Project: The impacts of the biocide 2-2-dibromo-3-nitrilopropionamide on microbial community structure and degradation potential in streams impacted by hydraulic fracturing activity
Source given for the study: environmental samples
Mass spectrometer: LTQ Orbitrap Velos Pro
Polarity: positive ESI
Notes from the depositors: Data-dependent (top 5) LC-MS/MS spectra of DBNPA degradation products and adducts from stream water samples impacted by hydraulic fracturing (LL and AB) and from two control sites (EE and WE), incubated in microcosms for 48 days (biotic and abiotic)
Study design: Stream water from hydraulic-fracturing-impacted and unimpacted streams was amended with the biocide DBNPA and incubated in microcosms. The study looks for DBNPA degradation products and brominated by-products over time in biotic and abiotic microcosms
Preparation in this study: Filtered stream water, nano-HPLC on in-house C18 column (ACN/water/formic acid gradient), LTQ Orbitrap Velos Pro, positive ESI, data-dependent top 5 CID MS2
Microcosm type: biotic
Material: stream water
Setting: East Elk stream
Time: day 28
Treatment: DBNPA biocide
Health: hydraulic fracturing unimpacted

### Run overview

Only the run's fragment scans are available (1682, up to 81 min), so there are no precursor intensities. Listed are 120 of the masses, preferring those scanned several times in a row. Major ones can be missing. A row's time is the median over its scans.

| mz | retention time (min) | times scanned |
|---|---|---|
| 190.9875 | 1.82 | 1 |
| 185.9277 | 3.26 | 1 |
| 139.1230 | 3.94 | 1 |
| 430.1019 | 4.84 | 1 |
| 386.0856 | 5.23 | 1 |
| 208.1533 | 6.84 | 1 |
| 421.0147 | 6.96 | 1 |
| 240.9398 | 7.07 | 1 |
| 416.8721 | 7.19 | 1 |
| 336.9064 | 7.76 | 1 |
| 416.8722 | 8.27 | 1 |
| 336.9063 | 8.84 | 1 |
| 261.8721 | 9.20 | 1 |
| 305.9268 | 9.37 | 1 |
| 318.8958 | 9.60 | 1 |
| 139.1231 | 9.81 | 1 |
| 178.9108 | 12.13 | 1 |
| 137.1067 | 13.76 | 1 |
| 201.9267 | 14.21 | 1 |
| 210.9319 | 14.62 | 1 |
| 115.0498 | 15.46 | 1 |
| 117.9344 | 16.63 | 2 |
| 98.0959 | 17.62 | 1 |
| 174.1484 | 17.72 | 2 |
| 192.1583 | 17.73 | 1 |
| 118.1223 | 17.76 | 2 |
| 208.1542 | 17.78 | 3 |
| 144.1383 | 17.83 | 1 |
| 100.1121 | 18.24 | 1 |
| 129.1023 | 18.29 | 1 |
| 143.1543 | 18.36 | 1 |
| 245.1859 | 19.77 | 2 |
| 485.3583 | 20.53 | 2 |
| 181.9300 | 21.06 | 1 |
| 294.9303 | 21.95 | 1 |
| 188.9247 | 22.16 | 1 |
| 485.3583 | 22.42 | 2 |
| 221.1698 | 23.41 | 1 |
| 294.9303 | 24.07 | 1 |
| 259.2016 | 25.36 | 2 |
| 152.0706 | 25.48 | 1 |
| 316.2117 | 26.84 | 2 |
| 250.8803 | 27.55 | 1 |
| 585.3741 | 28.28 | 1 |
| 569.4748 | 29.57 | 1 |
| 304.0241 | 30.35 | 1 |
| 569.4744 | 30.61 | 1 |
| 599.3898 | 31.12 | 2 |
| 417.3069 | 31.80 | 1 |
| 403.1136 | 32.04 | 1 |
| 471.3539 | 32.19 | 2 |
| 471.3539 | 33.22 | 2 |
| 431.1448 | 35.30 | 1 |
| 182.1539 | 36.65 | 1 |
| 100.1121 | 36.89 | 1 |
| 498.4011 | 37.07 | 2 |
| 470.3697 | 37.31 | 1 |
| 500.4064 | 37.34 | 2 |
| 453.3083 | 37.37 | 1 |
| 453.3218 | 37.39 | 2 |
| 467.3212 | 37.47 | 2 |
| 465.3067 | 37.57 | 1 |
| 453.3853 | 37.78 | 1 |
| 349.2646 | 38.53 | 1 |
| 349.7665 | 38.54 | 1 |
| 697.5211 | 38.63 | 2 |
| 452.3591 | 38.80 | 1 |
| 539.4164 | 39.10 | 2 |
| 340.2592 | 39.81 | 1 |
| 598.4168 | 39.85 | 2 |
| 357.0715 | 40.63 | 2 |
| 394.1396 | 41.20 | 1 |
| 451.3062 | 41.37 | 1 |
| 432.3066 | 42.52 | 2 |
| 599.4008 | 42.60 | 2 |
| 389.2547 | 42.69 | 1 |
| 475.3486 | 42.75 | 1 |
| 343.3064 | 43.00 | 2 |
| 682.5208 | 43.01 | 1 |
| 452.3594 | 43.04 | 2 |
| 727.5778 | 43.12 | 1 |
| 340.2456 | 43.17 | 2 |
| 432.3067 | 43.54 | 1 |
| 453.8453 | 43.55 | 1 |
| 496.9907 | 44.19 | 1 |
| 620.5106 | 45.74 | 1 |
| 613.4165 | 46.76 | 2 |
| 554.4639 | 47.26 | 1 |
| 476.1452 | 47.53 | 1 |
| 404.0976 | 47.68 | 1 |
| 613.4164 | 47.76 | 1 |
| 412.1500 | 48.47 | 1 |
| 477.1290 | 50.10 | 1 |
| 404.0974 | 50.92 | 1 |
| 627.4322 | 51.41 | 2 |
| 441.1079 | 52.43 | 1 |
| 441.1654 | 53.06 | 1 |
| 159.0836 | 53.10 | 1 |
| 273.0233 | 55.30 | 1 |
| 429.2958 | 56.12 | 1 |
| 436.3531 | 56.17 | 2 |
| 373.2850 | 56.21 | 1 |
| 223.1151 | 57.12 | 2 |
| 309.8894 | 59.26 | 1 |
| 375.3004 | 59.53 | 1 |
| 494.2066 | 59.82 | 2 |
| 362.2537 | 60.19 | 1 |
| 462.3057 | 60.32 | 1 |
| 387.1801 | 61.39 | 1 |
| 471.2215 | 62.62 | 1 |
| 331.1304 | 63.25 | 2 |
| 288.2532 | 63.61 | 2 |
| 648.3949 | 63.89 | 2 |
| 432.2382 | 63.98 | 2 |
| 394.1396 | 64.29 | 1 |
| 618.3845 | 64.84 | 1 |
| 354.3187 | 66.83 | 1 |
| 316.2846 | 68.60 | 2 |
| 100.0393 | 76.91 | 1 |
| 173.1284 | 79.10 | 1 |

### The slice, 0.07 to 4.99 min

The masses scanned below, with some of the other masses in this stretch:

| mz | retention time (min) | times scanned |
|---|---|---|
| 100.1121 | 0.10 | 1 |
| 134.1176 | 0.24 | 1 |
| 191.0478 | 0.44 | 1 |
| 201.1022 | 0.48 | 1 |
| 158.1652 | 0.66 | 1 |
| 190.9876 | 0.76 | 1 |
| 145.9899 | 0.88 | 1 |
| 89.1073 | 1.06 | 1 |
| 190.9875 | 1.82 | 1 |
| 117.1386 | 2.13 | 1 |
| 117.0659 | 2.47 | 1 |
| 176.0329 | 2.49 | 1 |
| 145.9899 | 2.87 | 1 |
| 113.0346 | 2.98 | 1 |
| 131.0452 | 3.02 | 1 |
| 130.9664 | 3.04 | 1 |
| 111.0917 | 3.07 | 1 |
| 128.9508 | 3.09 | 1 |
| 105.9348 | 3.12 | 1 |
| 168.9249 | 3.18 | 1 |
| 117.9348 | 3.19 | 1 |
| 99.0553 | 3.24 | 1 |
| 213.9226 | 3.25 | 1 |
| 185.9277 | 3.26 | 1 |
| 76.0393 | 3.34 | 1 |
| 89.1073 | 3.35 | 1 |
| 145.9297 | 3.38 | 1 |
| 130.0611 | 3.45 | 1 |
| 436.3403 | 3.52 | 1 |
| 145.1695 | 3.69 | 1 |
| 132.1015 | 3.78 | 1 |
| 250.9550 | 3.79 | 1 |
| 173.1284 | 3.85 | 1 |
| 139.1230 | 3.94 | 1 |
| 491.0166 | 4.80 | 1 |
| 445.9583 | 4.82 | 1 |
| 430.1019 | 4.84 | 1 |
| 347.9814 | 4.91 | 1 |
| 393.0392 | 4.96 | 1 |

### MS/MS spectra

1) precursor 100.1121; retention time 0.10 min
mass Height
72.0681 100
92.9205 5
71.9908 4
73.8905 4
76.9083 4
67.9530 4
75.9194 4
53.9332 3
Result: Best ion formula, uncertain: C6H14N+. Much of the strong signal is not assigned to this ion.

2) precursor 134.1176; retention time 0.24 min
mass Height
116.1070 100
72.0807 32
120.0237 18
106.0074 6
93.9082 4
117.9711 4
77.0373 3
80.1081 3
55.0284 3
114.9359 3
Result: Best ion formula, uncertain: C6H16NO2+. The call may need more than this one scan. Confidence 0.83.
Peak formulas, by exact mass:
  72.0807 = C4H10N+ (C2H6O2 lost)
  116.1070 = C6H14NO+ (H2O lost)

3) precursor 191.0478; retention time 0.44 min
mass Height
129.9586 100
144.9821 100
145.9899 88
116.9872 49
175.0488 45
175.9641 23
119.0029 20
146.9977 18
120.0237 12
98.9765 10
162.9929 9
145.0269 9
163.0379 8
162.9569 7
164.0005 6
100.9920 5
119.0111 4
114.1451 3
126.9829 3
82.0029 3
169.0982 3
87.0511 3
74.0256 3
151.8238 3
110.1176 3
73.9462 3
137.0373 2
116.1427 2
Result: Reads as metal adduct ion. Confidence 0.59.

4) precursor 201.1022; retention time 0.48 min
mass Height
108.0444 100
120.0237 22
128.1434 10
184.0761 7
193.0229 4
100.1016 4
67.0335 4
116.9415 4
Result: Tentatively 4,4`-Oxydianiline, Nc1ccc(Oc2ccc(N)cc2)cc1 (C12H12N2O, [M+H]+). The call may need more than this one scan. Confidence 0.59.
Peak formulas, by exact mass:
  108.0444 = C6H6NO+ (C6H7N lost)
  184.0761 = C12H10NO+ (NH3 lost)
Structure candidates for C12H12N2O [M+H]+, most likely first:
  59% 4,4`-Oxydianiline, Nc1ccc(Oc2ccc(N)cc2)cc1
  41% other

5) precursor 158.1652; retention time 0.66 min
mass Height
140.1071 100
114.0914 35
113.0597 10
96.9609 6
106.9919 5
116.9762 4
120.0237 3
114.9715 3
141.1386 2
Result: Best ion formula, uncertain: C8H20N3+. The call may need more than this one scan. Much of the strong signal is not assigned to this ion.

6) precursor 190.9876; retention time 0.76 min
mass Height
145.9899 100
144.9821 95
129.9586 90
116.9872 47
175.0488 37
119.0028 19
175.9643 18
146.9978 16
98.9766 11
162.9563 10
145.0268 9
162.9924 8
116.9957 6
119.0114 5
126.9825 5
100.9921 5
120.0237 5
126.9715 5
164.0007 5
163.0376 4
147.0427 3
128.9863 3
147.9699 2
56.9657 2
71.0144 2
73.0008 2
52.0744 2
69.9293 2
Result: Probably not a sample metabolite as such: iron adduct ion, FeC4H9NO4+. Confidence 0.97.

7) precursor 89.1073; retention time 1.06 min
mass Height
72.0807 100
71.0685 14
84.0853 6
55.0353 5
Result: Ion C4H13N2+, likely [M+H]+ of C4H12N2; structure open. Confidence 0.98. Likely class: Organonitrogen compounds.
Peak formulas, by exact mass:
  72.0807 = C4H10N+ (NH3 lost)
Structure candidates for C4H12N2 [M+H]+, most likely first:
  28% Putrescine, NCCCCN
  6% 1,1-Dimethylethylenediamine, CN(C)CCN
  66% other

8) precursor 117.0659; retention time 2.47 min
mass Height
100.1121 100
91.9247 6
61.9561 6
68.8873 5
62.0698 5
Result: Ion C4H9N2O2+, likely [M+H]+ of C4H8N2O2; structure open. Much of the strong signal is not assigned to this ion.

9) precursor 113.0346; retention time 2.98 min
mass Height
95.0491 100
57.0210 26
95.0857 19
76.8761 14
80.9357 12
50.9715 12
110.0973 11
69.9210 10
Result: Composition C4H5N2O2+; not identified further. Much of the strong signal is not assigned to this ion.

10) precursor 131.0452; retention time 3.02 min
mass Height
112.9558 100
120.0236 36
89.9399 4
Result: Best ion formula, uncertain: C4H7N2O3+. This ion alone may not settle the call. Much of the strong signal is not assigned to this ion.

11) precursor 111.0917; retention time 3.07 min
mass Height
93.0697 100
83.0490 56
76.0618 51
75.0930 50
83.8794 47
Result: Best ion formula, uncertain: C6H11N2+. Much of the strong signal is not assigned to this ion.

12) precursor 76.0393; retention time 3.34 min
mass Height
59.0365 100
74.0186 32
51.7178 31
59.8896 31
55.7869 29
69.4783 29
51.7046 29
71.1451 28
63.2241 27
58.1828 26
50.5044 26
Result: Ion C2H6NO2+, likely [M+H]+ of C2H5NO2; structure open. Much of the strong signal is not assigned to this ion.

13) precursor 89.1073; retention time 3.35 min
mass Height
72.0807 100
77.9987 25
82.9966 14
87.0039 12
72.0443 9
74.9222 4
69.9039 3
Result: Ion C4H13N2+, likely [M+H]+ of C4H12N2; structure open. Confidence 0.94. Likely class: Organonitrogen compounds.
Peak formulas, by exact mass:
  72.0807 = C4H10N+ (NH3 lost)
Structure candidates for C4H12N2 [M+H]+, most likely first:
  29% Putrescine, NCCCCN
  71% other

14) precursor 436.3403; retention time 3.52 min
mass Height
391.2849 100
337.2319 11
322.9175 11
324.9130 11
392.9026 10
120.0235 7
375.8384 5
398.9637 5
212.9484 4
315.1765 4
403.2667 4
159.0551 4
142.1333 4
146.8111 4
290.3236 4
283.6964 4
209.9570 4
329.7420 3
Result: Best ion formula, uncertain: C26H46NO4+. Confidence 0.62.
Peak formulas, by exact mass:
  391.2849 = C24H39O4+ (C2H7N lost)

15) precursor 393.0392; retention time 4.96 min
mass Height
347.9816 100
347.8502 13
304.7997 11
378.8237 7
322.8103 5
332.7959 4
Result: Precursor loses C2H7N to 347.9816. Tentative formulas, best first: C16H13N2O8S+ 0.09.

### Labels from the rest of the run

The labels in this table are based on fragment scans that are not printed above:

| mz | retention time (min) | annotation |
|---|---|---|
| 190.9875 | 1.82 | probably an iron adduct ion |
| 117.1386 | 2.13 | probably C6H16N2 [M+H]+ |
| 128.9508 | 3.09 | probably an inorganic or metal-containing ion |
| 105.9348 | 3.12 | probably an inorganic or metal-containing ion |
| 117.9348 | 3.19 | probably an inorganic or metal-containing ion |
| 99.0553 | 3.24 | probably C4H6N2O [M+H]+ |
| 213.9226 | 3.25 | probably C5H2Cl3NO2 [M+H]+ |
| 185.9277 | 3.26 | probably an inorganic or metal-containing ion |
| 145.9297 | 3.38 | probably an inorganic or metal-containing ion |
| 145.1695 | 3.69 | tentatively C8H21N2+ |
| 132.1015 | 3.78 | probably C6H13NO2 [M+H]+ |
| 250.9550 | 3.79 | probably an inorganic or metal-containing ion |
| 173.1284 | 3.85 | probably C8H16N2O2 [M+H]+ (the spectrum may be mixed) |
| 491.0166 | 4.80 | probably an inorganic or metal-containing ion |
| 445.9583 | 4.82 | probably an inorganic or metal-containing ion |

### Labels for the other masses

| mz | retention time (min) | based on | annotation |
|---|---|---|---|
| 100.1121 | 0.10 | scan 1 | tentatively C6H14N+ (the spectrum may be mixed) |
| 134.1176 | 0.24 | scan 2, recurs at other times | tentatively C6H16NO2+ (perhaps background, or a peak's tail) |
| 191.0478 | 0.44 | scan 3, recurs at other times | probably a metal adduct ion (perhaps background, or a peak's tail) |
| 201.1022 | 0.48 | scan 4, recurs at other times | tentatively 4,4`-Oxydianiline, C12H12N2O [M+H]+, usually a lab contaminant (perhaps background, or a peak's tail) |
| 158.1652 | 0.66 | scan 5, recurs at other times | tentatively C8H20N3+ (the spectrum may be mixed) (perhaps background, or a peak's tail) |
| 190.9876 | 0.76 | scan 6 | probably an iron adduct ion |
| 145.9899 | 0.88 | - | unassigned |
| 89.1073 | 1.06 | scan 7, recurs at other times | probably C4H12N2 [M+H]+ (perhaps background, or a peak's tail) |
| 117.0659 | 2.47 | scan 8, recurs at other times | probably C4H8N2O2 [M+H]+ (the spectrum may be mixed) (perhaps background, or a peak's tail) |
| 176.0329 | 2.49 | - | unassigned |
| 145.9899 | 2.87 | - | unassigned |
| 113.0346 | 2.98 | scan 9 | probably C4H5N2O2+ (the spectrum may be mixed) |
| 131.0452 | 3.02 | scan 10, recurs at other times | tentatively C4H7N2O3+ (the spectrum may be mixed) (perhaps background, or a peak's tail) |
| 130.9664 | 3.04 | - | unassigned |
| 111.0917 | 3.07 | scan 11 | tentatively C6H11N2+ (the spectrum may be mixed) |
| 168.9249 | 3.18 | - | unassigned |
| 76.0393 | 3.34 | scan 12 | probably C2H5NO2 [M+H]+ (the spectrum may be mixed) |
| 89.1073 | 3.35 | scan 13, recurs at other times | probably C4H12N2 [M+H]+ (perhaps background, or a peak's tail) |
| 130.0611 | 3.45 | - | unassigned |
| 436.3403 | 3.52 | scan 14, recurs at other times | tentatively C26H46NO4+ (perhaps background, or a peak's tail) |
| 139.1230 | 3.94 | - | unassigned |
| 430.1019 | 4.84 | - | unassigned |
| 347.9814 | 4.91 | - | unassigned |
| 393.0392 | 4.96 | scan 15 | unassigned |